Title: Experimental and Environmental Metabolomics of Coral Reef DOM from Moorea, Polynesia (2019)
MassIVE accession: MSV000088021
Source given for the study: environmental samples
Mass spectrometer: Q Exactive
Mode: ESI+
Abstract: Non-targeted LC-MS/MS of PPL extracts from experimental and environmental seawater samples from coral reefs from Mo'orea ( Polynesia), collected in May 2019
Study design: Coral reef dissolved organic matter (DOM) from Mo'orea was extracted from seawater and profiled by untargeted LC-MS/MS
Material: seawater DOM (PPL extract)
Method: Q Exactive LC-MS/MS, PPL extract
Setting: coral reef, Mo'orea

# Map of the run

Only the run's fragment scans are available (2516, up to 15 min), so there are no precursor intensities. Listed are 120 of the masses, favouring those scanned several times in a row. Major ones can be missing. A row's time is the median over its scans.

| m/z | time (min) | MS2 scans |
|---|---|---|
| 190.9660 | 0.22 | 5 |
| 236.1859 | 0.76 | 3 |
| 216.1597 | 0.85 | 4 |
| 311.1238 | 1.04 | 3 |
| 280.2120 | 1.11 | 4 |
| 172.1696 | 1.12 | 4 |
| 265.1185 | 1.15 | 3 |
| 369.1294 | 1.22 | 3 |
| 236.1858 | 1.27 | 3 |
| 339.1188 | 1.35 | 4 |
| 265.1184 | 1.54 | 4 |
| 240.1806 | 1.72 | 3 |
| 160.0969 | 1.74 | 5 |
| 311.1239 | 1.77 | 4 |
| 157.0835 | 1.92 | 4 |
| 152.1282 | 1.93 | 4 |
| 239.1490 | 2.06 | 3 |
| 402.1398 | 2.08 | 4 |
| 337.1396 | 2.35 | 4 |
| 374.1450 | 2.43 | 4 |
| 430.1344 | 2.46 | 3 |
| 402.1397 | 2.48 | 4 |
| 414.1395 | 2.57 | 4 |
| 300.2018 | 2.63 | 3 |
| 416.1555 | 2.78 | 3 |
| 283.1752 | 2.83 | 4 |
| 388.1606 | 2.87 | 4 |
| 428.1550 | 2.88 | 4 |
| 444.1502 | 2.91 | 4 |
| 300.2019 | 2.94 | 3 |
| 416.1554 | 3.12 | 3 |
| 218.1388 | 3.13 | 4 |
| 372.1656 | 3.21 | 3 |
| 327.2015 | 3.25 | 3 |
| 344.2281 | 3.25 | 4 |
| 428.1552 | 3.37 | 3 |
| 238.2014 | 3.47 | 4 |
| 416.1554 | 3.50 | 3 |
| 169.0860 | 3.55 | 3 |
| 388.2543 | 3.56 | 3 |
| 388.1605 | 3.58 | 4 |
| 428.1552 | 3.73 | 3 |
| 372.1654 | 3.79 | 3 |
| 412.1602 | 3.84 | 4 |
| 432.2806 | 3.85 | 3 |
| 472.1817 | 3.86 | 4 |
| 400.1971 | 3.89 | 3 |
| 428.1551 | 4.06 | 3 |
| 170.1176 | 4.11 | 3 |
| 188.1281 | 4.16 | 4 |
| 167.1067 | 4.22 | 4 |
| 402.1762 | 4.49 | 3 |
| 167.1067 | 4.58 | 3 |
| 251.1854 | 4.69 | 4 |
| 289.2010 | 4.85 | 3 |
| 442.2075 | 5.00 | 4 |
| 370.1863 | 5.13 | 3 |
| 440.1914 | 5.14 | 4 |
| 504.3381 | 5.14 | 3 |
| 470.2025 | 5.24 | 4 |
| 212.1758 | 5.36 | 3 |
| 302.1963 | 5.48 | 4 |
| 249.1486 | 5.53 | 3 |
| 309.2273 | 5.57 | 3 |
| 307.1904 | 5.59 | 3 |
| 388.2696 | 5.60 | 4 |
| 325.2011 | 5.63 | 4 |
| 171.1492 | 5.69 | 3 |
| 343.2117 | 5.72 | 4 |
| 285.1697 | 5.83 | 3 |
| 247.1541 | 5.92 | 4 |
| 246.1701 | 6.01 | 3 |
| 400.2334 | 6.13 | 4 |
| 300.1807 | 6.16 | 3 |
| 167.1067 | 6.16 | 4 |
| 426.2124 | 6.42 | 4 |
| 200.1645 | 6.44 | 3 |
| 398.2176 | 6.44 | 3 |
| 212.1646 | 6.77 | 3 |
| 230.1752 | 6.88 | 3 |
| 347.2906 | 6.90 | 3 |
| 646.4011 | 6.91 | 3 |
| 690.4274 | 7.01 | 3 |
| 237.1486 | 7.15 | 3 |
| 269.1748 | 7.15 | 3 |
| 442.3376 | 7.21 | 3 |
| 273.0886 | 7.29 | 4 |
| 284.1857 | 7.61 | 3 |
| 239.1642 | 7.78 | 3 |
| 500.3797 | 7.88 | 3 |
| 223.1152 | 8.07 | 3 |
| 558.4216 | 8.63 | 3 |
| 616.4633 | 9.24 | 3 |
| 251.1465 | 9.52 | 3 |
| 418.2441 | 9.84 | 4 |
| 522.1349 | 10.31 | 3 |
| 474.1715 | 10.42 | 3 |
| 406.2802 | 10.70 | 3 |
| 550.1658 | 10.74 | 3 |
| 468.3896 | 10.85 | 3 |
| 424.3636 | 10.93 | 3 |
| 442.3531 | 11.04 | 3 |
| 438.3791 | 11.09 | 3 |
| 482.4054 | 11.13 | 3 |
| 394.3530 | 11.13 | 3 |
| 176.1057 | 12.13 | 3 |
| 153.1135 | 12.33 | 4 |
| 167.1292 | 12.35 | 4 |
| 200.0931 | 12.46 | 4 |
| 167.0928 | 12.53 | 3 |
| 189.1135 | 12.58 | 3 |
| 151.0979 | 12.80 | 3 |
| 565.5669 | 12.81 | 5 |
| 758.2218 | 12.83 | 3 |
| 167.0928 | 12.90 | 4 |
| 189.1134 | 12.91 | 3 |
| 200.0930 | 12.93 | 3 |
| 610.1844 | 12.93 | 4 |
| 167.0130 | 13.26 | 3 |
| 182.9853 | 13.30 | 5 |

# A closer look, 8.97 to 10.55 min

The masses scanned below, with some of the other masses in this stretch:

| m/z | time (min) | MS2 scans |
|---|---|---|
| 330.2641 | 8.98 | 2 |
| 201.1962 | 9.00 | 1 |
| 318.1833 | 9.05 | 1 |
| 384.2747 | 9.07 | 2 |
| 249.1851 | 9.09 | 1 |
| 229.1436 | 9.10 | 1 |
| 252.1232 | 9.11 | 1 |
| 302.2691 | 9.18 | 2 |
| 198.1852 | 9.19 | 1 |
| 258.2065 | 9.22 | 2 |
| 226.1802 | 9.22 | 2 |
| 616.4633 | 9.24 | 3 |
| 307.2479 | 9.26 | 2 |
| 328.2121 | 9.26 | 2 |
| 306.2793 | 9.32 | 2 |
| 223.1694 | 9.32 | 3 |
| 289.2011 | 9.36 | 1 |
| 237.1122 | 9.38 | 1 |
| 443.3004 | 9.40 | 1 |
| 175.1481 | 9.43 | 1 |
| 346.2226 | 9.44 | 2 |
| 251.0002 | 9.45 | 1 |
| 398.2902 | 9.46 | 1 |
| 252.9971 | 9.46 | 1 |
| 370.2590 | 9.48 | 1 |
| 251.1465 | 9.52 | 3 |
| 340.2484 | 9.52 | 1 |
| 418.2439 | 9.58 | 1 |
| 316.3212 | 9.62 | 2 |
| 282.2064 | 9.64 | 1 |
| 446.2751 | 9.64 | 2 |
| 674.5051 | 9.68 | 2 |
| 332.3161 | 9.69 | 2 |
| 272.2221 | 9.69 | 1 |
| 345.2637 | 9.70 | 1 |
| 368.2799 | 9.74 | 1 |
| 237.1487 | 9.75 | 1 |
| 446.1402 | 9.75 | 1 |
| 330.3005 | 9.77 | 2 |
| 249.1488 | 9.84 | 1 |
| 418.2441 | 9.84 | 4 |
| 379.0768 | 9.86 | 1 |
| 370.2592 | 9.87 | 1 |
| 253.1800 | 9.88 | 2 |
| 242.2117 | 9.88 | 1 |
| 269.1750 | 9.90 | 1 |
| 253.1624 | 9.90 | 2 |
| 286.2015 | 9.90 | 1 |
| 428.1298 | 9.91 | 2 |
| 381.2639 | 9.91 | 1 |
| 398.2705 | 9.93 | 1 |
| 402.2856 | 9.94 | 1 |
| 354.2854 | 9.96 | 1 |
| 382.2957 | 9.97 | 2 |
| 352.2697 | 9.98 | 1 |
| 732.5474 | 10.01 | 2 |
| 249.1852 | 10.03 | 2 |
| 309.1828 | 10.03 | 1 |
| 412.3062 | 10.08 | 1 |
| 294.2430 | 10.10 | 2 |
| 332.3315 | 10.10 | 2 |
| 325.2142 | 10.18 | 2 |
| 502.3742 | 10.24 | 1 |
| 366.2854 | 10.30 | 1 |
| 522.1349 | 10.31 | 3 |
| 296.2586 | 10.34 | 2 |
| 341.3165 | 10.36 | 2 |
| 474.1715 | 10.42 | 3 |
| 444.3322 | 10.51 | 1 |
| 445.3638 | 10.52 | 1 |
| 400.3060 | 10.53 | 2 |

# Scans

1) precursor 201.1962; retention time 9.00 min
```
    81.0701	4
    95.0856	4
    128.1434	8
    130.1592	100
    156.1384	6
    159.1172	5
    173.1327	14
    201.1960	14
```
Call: Ion C11H25N2O+, likely [M+H]+ of C11H24N2O; structure open.
Fragment ions: 81.0701 = C6H9+ | 95.0856 = C7H11+ | 128.1434 = C8H18N+ (loss of C3H7NO) | 130.1592 = C8H20N+ (loss of C3H5NO) | 156.1384 = C9H18NO+ (loss of C2H7N) | 201.1960 = C11H25N2O+ (precursor)

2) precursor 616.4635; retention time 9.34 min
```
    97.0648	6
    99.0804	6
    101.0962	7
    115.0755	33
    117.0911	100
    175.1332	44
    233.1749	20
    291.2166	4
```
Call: [M+NH4]+ of C30H62O11: PPG (10), CC(O)COC(C)COC(C)COC(C)COC(C)COC(C)COC(C)COC(C)COC(C)COC(C)CO, or an isomer much like it. Class: Organooxygen compounds.
Fragment ions: 97.0648 = C6H9O+ | 99.0804 = C6H11O+ | 101.0962 = C6H13O+ | 115.0755 = C6H11O2+ | 117.0911 = C6H13O2+ | 175.1332 = C9H19O3+ | 233.1749 = C12H25O4+ | 291.2166 = C15H31O5+
Candidates for C30H62O11 [M+NH4]+, with the chance of each: 48% PPG (10), CC(O)COC(C)COC(C)COC(C)COC(C)COC(C)COC(C)COC(C)COC(C)COC(C)CO | 10% CC(O)COC(C)COC(C)COC(C)COC(C)COCC(C)OCC(C)OCC(C)OCC(C)OCC(C)O | 42% something else

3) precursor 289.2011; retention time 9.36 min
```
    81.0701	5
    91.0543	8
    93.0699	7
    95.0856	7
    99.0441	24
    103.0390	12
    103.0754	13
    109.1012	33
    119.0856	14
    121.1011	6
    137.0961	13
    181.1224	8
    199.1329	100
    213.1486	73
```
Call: Ion C15H29O5+, likely [M+H]+ of C15H28O5; structure open.
Fragment ions: 81.0701 = C6H9+ | 91.0543 = C7H7+ | 93.0699 = C7H9+ | 95.0856 = C7H11+ | 99.0441 = C5H7O2+ | 103.0390 = C4H7O3+ | 103.0754 = C5H11O2+ | 109.1012 = C8H13+ | 119.0856 = C9H11+ | 137.0961 = C9H13O+ | 199.1329 = C11H19O3+ (loss of C4H10O2) | 213.1486 = C12H21O3+ (loss of C3H8O2)

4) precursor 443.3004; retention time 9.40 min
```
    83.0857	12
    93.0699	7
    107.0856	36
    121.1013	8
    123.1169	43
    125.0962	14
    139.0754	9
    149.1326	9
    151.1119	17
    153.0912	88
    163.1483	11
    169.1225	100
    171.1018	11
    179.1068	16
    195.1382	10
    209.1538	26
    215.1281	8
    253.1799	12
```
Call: Ion C24H43O7+, likely [M+H]+ of C24H42O7; structure open.
Fragment ions: 83.0857 = C6H11+ | 93.0699 = C7H9+ | 107.0856 = C8H11+ | 123.1169 = C9H15+ | 125.0962 = C8H13O+ | 139.0754 = C8H11O2+ | 149.1326 = C11H17+ | 151.1119 = C10H15O+ | 153.0912 = C9H13O2+ | 163.1483 = C12H19+ | 169.1225 = C10H17O2+ | 171.1018 = C9H15O3+ | 179.1068 = C11H15O2+ | 195.1382 = C12H19O2+ | 209.1538 = C13H21O2+ | 215.1281 = C11H19O4+ | 253.1799 = C15H25O3+

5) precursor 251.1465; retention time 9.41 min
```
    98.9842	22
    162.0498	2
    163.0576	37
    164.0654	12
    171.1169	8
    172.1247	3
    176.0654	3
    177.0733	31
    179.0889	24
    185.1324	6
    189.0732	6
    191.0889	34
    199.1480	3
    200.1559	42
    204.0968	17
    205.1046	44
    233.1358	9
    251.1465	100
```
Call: Tentative composition C15H23OS+.
Fragment ions: 163.0576 = C10H11S+ (loss of C5H12O) | 164.0654 = C10H12S+• | 171.1169 = C13H15+ | 177.0733 = C11H13S+ (loss of C4H10O) | 179.0889 = C11H15S+ (loss of C4H8O) | 185.1324 = C14H17+ | 189.0732 = C12H13S+ | 191.0889 = C12H15S+ (loss of C3H8O) | 199.1480 = C15H19+ | 200.1559 = C15H20+• | 204.0968 = C13H16S+• | 205.1046 = C13H17S+ (loss of C2H6O) | 233.1358 = C15H21S+ (loss of H2O) | 251.1465 = C15H23OS+ (precursor)

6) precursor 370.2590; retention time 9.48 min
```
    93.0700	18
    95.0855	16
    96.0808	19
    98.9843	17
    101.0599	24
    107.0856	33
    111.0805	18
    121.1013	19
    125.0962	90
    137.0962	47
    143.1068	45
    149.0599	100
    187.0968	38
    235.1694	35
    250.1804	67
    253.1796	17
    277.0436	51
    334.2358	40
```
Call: The ion is C20H36NO5+.
Fragment ions: 93.0700 = C7H9+ | 95.0855 = C7H11+ | 101.0599 = C5H9O2+ | 107.0856 = C8H11+ | 111.0805 = C7H11O+ | 125.0962 = C8H13O+ | 137.0962 = C9H13O+ | 143.1068 = C8H15O2+ | 149.0599 = C9H9O2+ | 187.0968 = C9H15O4+ | 235.1694 = C15H23O2+ | 250.1804 = C15H24NO2+ | 253.1796 = C15H25O3+

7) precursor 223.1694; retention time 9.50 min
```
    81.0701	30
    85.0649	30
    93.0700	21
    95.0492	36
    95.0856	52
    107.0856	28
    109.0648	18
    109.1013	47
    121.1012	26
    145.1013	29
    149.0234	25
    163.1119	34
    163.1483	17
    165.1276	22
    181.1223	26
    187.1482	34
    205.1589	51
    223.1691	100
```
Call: The ion is C14H23O2+.
Fragment ions: 81.0701 = C6H9+ | 85.0649 = C5H9O+ | 93.0700 = C7H9+ | 95.0492 = C6H7O+ | 95.0856 = C7H11+ | 107.0856 = C8H11+ | 109.0648 = C7H9O+ | 109.1013 = C8H13+ | 145.1013 = C11H13+ | 163.1119 = C11H15O+ (loss of C3H8O) | 163.1483 = C12H19+ (loss of C2H4O2) | 165.1276 = C11H17O+ (loss of C3H6O) | 181.1223 = C11H17O2+ (loss of C3H6) | 187.1482 = C14H19+ (loss of 2 H2O) | 205.1589 = C14H21O+ (loss of H2O) | 223.1691 = C14H23O2+ (precursor)

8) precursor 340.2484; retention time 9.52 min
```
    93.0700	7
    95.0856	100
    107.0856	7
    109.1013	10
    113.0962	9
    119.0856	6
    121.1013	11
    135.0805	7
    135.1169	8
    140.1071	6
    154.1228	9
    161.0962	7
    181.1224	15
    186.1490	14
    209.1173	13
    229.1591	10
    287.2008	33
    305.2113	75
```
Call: The ion is C19H34NO4+.
Fragment ions: 93.0700 = C7H9+ | 95.0856 = C7H11+ | 107.0856 = C8H11+ | 109.1013 = C8H13+ | 113.0962 = C7H13O+ | 119.0856 = C9H11+ | 135.0805 = C9H11O+ | 135.1169 = C10H15+ | 154.1228 = C9H16NO+ | 161.0962 = C11H13O+ | 181.1224 = C11H17O2+ | 186.1490 = C10H20NO2+ | 209.1173 = C12H17O3+ | 229.1591 = C16H21O+ | 287.2008 = C19H27O2+ (loss of 2 H2O + NH3) | 305.2113 = C19H29O3+ (loss of H2O + NH3)

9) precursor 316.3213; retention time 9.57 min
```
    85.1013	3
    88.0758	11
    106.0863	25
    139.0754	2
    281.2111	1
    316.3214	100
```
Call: The ion is C19H42NO2+.
Fragment ions: 85.1013 = C6H13+ | 316.3214 = C19H42NO2+ (precursor)

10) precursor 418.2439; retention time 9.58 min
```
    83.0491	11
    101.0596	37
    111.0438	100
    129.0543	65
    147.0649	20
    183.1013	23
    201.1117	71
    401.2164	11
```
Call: The ion is C20H36NO8+.
Fragment ions: 83.0491 = C5H7O+ | 101.0596 = C5H9O2+ | 111.0438 = C6H7O2+ | 129.0543 = C6H9O3+ | 147.0649 = C6H11O4+ | 183.1013 = C10H15O3+ | 201.1117 = C10H17O4+ | 401.2164 = C20H33O8+ (loss of NH3)

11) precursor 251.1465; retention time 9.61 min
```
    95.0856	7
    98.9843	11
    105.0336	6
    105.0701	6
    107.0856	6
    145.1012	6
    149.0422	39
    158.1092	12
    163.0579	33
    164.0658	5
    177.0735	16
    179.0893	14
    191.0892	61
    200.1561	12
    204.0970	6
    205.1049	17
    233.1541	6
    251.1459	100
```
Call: The ion is C15H23OS+.
Fragment ions: 95.0856 = C7H11+ | 105.0336 = C7H5O+ | 105.0701 = C8H9+ | 107.0856 = C8H11+ | 145.1012 = C11H13+ | 149.0422 = C9H9S+ | 158.1092 = C12H14+• | 163.0579 = C10H11S+ (loss of C5H12O) | 177.0735 = C11H13S+ (loss of C4H10O) | 179.0893 = C11H15S+ (loss of C4H8O) | 191.0892 = C12H15S+ (loss of C3H8O) | 200.1561 = C15H20+• | 204.0970 = C13H16S+• | 205.1049 = C13H17S+ (loss of C2H6O) | 251.1459 = C15H23OS+ (precursor)

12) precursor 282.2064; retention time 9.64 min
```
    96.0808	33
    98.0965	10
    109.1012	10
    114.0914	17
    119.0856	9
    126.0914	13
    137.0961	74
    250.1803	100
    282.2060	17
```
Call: The ion is C16H28NO3+.
Fragment ions: 96.0808 = C6H10N+ | 98.0965 = C6H12N+ | 109.1012 = C8H13+ | 114.0914 = C6H12NO+ | 119.0856 = C9H11+ | 126.0914 = C7H12NO+ | 137.0961 = C9H13O+ | 250.1803 = C15H24NO2+ (loss of CH4O) | 282.2060 = C16H28NO3+ (precursor)

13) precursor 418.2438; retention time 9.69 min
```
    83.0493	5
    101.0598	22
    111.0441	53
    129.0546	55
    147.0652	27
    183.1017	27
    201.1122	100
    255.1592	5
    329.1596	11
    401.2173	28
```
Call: Formula C20H32O8, ion [M+NH4]+. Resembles (AA-BD)2 cylic (O=C1CCCCC(=O)OCCCCOC(=O)CCCCC(=O)OCCCCO1) but not peak for peak; possibly an isomer.
Fragment ions: 83.0493 = C5H7O+ | 101.0598 = C5H9O2+ | 111.0441 = C6H7O2+ | 129.0546 = C6H9O3+ | 147.0652 = C6H11O4+ | 183.1017 = C10H15O3+ | 201.1122 = C10H17O4+ | 255.1592 = C14H23O4+ | 401.2173 = C20H33O8+ (loss of NH3)

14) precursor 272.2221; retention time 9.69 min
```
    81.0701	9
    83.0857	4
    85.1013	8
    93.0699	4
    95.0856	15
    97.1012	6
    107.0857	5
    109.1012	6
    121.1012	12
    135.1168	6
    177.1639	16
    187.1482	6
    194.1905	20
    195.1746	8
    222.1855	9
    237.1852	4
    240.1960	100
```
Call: The ion is C15H30NO3+.
Fragment ions: 81.0701 = C6H9+ | 83.0857 = C6H11+ | 85.1013 = C6H13+ | 93.0699 = C7H9+ | 95.0856 = C7H11+ | 97.1012 = C7H13+ | 107.0857 = C8H11+ | 109.1012 = C8H13+ | 135.1168 = C10H15+ | 177.1639 = C13H21+ | 187.1482 = C14H19+ | 194.1905 = C13H24N+ (loss of C2H6O3) | 195.1746 = C13H23O+ (loss of C2H7NO2) | 222.1855 = C14H24NO+ | 237.1852 = C15H25O2+ (loss of H2O + NH3) | 240.1960 = C14H26NO2+ (loss of CH4O)

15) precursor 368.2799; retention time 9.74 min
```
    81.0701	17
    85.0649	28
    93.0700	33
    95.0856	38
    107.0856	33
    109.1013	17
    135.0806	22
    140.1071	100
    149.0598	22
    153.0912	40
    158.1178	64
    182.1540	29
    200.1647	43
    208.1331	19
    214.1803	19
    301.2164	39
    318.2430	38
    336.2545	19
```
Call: The ion is C21H38NO4+.
Fragment ions: 81.0701 = C6H9+ | 85.0649 = C5H9O+ | 93.0700 = C7H9+ | 95.0856 = C7H11+ | 107.0856 = C8H11+ | 109.1013 = C8H13+ | 135.0806 = C9H11O+ | 140.1071 = C8H14NO+ | 149.0598 = C9H9O2+ | 153.0912 = C9H13O2+ | 158.1178 = C8H16NO2+ | 182.1540 = C11H20NO+ | 200.1647 = C11H22NO2+ | 208.1331 = C12H18NO2+ | 214.1803 = C12H24NO2+ | 301.2164 = C20H29O2+ | 318.2430 = C20H32NO2+ | 336.2545 = C20H34NO3+ (loss of CH4O)

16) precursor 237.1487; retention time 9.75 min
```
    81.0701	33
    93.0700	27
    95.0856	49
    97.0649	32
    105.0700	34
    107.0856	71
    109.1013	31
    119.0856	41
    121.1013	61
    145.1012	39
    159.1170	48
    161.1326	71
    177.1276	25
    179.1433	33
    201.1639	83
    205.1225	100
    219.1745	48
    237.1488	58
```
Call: The ion is C14H21O3+.
Fragment ions: 81.0701 = C6H9+ | 93.0700 = C7H9+ | 95.0856 = C7H11+ | 97.0649 = C6H9O+ | 105.0700 = C8H9+ | 107.0856 = C8H11+ | 109.1013 = C8H13+ | 119.0856 = C9H11+ | 145.1012 = C11H13+ (loss of C3H8O3) | 159.1170 = C12H15+ (loss of C2H6O3) | 161.1326 = C12H17+ (loss of C2H4O3) | 177.1276 = C12H17O+ (loss of C2H4O2) | 179.1433 = C12H19O+ (loss of C2H2O2) | 205.1225 = C13H17O2+ (loss of CH4O) | 237.1488 = C14H21O3+ (precursor)

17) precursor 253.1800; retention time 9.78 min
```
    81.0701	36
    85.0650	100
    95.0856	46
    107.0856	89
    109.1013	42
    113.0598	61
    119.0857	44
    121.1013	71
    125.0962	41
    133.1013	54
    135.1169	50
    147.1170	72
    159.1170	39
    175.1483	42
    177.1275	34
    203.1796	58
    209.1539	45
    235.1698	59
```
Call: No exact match. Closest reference: 1-methyl-4-(6-methylhept-5-en-2-yl)-2,3-dioxabicyclo[2.2.2]oct-5-ene, CC(C)=CCCC(C)C12C=CC(C)(CC1)OO2 ([M+H]+ 237.1849), shifted by +15.9949 (+O). 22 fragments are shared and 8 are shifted. Likely C15H24O3, observed as [M+H]+. The formula is firmer than the structure.
Fragment ions: 81.0701 = C6H9+ | 85.0650 = C5H9O+ | 95.0856 = C7H11+ | 107.0856 = C8H11+ | 109.1013 = C8H13+ | 113.0598 = C6H9O2+ | 119.0857 = C9H11+ | 125.0962 = C8H13O+ | 133.1013 = C10H13+ | 135.1169 = C10H15+ | 147.1170 = C11H15+ | 159.1170 = C12H15+ | 175.1483 = C13H19+ (loss of C2H6O3) | 177.1275 = C12H17O+ (loss of C3H8O2) | 235.1698 = C15H23O2+ (loss of H2O)

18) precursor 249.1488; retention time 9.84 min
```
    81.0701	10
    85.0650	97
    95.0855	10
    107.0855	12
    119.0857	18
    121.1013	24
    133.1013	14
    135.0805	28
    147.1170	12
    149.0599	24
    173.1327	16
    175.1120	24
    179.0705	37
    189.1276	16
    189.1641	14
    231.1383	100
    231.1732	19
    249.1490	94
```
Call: Ion C15H21O3+, likely [M+H]+ of C15H20O3; structure open.
Fragment ions: 81.0701 = C6H9+ | 85.0650 = C5H9O+ | 95.0855 = C7H11+ | 107.0855 = C8H11+ | 119.0857 = C9H11+ | 133.1013 = C10H13+ | 135.0805 = C9H11O+ | 147.1170 = C11H15+ | 149.0599 = C9H9O2+ | 173.1327 = C13H17+ (loss of C2H4O3) | 175.1120 = C12H15O+ (loss of C3H6O2) | 179.0705 = C10H11O3+ (loss of C5H10) | 189.1276 = C13H17O+ (loss of C2H4O2) | 231.1383 = C15H19O2+ (loss of H2O) | 249.1490 = C15H21O3+ (precursor)

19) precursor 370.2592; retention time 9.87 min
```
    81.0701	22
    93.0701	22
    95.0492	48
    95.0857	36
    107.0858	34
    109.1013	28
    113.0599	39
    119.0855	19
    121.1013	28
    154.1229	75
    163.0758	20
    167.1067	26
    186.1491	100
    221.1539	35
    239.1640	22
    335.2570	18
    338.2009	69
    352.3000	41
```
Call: The ion is C20H36NO5+.
Fragment ions: 81.0701 = C6H9+ | 93.0701 = C7H9+ | 95.0492 = C6H7O+ | 95.0857 = C7H11+ | 107.0858 = C8H11+ | 109.1013 = C8H13+ | 113.0599 = C6H9O2+ | 119.0855 = C9H11+ | 154.1229 = C9H16NO+ | 163.0758 = C10H11O2+ | 167.1067 = C10H15O2+ | 186.1491 = C10H20NO2+ | 221.1539 = C14H21O2+ | 239.1640 = C14H23O3+

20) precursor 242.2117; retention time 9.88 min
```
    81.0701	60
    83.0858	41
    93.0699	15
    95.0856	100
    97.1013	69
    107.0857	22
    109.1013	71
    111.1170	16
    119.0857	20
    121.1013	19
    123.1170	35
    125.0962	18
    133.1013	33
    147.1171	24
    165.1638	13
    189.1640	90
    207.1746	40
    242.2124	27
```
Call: The ion is C14H28NO2+.
Fragment ions: 81.0701 = C6H9+ | 83.0858 = C6H11+ | 93.0699 = C7H9+ | 95.0856 = C7H11+ | 97.1013 = C7H13+ | 107.0857 = C8H11+ | 109.1013 = C8H13+ | 111.1170 = C8H15+ | 119.0857 = C9H11+ | 123.1170 = C9H15+ | 125.0962 = C8H13O+ | 133.1013 = C10H13+ | 147.1171 = C11H15+ | 165.1638 = C12H21+ (loss of C2H7NO2) | 189.1640 = C14H21+ (loss of 2 H2O + NH3) | 207.1746 = C14H23O+ (loss of H2O + NH3) | 242.2124 = C14H28NO2+ (precursor)

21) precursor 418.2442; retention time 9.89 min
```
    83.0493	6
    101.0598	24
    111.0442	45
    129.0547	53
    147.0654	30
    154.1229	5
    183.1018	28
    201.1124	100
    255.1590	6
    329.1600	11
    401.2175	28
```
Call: The ion is C20H36NO8+.
Fragment ions: 83.0493 = C5H7O+ | 101.0598 = C5H9O2+ | 111.0442 = C6H7O2+ | 129.0547 = C6H9O3+ | 147.0654 = C6H11O4+ | 154.1229 = C9H16NO+ | 183.1018 = C10H15O3+ | 201.1124 = C10H17O4+ | 255.1590 = C14H23O4+ | 329.1600 = C16H25O7+ (loss of C4H11NO) | 401.2175 = C20H33O8+ (loss of NH3)

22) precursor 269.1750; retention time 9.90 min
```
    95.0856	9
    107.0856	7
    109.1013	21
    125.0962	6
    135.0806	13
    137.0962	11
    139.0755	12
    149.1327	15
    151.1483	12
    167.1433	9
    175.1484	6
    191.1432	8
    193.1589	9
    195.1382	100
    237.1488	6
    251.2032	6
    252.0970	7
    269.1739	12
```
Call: Ion C15H25O4+, likely [M+H]+ of C15H24O4; structure open.
Fragment ions: 95.0856 = C7H11+ | 107.0856 = C8H11+ | 109.1013 = C8H13+ | 125.0962 = C8H13O+ | 135.0806 = C9H11O+ | 137.0962 = C9H13O+ | 139.0755 = C8H11O2+ | 149.1327 = C11H17+ | 151.1483 = C11H19+ | 167.1433 = C11H19O+ | 175.1484 = C13H19+ (loss of C2H6O4) | 191.1432 = C13H19O+ (loss of C2H6O3) | 193.1589 = C13H21O+ (loss of C2H4O3) | 195.1382 = C12H19O2+ (loss of C3H6O2) | 237.1488 = C14H21O3+ (loss of CH4O) | 269.1739 = C15H25O4+ (precursor)

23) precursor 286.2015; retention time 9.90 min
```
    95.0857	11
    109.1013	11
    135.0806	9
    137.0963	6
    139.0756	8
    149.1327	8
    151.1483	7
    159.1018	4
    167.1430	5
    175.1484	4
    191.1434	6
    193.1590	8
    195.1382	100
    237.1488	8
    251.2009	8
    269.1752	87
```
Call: Comes out with scan 22, and the two masses fit one molecule, C15H24O4, as [M+H]+ there and [M+NH4]+ here. That would make the ion C15H28NO4+.
Fragment ions: 95.0857 = C7H11+ | 109.1013 = C8H13+ | 135.0806 = C9H11O+ | 137.0963 = C9H13O+ | 139.0756 = C8H11O2+ | 149.1327 = C11H17+ | 151.1483 = C11H19+ | 159.1018 = C8H15O3+ | 167.1430 = C11H19O+ | 175.1484 = C13H19+ | 191.1434 = C13H19O+ | 193.1590 = C13H21O+ (loss of C2H7NO3) | 195.1382 = C12H19O2+ (loss of C3H9NO2) | 237.1488 = C14H21O3+ | 269.1752 = C15H25O4+ (loss of NH3)

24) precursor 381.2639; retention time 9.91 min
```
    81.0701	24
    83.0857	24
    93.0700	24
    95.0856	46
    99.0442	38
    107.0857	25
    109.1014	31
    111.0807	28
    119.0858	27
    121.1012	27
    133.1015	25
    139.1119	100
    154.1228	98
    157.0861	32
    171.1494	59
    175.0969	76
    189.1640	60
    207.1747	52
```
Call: The ion is C22H37O5+.
Fragment ions: 81.0701 = C6H9+ | 83.0857 = C6H11+ | 93.0700 = C7H9+ | 95.0856 = C7H11+ | 99.0442 = C5H7O2+ | 107.0857 = C8H11+ | 109.1014 = C8H13+ | 111.0807 = C7H11O+ | 119.0858 = C9H11+ | 133.1015 = C10H13+ | 139.1119 = C9H15O+ | 157.0861 = C8H13O3+ | 175.0969 = C8H15O4+ | 189.1640 = C14H21+ | 207.1747 = C14H23O+

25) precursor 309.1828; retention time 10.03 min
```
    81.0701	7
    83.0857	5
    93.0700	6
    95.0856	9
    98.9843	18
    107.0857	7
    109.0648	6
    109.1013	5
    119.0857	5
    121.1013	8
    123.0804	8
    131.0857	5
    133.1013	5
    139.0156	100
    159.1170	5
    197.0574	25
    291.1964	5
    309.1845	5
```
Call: The ion is C19H26NaO2+. This ion alone may not settle the call.
Fragment ions: 81.0701 = C6H9+ | 83.0857 = C6H11+ | 93.0700 = C7H9+ | 95.0856 = C7H11+ | 107.0857 = C8H11+ | 109.0648 = C7H9O+ | 109.1013 = C8H13+ | 119.0857 = C9H11+ | 123.0804 = C8H11O+ | 131.0857 = C10H11+ | 133.1013 = C10H13+ | 159.1170 = C12H15+ | 197.0574 = C11H10NaO2+ | 309.1845 = C19H26NaO2+ (precursor)

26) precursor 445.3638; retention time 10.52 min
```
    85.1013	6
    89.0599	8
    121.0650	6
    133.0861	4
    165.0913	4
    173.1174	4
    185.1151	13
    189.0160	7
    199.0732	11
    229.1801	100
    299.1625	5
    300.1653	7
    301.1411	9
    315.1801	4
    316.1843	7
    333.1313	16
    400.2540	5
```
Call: The ion is C24H49N2O5+. This ion alone may not settle the call.
Fragment ions: 85.1013 = C6H13+ | 121.0650 = C8H9O+ | 165.0913 = C10H13O2+ | 173.1174 = C9H17O3+ | 229.1801 = C13H25O3+

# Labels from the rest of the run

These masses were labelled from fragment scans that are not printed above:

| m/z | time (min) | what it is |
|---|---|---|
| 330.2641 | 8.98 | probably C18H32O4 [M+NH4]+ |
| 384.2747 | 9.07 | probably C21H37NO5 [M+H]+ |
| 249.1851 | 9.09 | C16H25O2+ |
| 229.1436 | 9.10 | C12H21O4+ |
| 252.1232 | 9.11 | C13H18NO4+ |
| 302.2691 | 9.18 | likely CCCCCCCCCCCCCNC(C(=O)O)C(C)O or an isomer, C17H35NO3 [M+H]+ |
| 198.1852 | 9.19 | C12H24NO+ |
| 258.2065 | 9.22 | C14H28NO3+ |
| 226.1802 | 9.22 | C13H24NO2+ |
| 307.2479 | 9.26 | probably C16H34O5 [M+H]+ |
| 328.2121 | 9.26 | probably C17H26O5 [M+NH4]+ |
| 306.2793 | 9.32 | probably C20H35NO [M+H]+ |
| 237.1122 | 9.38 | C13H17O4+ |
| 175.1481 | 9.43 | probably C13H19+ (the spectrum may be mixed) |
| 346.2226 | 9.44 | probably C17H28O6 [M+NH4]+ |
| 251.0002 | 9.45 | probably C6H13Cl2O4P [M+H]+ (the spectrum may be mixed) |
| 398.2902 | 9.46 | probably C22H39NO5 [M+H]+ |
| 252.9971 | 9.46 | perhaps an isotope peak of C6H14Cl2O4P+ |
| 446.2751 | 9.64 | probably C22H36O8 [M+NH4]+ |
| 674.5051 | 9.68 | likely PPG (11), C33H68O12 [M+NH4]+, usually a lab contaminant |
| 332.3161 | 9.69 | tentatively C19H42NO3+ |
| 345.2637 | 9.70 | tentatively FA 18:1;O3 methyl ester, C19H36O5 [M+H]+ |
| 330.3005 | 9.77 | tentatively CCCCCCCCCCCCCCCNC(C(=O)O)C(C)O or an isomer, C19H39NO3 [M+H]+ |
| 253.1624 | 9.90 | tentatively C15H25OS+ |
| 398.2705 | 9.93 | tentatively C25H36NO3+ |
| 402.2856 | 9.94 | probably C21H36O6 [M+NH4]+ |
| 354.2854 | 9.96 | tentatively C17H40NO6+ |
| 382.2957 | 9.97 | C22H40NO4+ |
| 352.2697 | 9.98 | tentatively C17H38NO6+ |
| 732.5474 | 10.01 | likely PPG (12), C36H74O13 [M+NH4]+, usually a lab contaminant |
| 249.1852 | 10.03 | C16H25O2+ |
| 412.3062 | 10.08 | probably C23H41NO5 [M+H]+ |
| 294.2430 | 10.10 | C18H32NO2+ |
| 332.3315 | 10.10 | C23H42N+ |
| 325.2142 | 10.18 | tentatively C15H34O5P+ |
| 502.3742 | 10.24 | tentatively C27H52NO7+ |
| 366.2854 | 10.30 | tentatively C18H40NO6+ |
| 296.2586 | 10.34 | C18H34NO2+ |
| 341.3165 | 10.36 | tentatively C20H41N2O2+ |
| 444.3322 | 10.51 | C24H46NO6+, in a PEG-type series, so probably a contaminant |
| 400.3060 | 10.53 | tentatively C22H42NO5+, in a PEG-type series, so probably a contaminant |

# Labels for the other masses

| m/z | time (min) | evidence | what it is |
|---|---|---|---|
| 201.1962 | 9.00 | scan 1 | probably C11H24N2O [M+H]+ |
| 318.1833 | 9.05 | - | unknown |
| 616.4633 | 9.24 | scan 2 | PPG (10) or an isomer, C30H62O11 [M+NH4]+, usually a lab contaminant |
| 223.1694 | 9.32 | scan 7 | C14H23O2+ |
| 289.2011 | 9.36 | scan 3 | probably C15H28O5 [M+H]+ |
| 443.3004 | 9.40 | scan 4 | probably C24H42O7 [M+H]+ |
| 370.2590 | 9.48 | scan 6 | C20H36NO5+ |
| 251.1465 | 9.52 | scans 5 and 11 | tentatively C15H23OS+ |
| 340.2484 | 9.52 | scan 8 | C19H34NO4+ |
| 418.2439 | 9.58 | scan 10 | C20H36NO8+ |
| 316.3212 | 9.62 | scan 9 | C19H42NO2+ |
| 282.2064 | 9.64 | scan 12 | C16H28NO3+ |
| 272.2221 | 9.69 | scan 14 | C15H30NO3+ |
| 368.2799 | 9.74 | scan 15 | C21H38NO4+ |
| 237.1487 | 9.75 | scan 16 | C14H21O3+ |
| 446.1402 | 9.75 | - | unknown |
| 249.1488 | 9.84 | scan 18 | probably C15H20O3 [M+H]+ |
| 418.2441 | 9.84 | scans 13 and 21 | tentatively (AA-BD)2 cylic or an isomer, C20H32O8 [M+NH4]+, usually a lab contaminant |
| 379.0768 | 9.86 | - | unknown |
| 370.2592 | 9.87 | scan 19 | C20H36NO5+ |
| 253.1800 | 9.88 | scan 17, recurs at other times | probably C15H24O3 [M+H]+ (perhaps background, or a peak's tail) |
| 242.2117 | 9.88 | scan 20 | C14H28NO2+ |
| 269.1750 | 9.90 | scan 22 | probably C15H24O4 [M+H]+ |
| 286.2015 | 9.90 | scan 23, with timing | probably [M+NH4]+ of the molecule that gives 269.1750 (C15H24O4) |
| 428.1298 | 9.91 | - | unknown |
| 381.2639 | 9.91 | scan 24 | C22H37O5+ |
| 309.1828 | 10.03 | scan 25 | probably C19H26NaO2+ |
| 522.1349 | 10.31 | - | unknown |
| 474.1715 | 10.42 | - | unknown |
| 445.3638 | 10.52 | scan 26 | probably C24H49N2O5+ |

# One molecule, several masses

- At 9.90 min, 2 masses probably come from one molecule, C15H24O4: 269.1750 [M+H]+ and 286.2015 [M+NH4]+.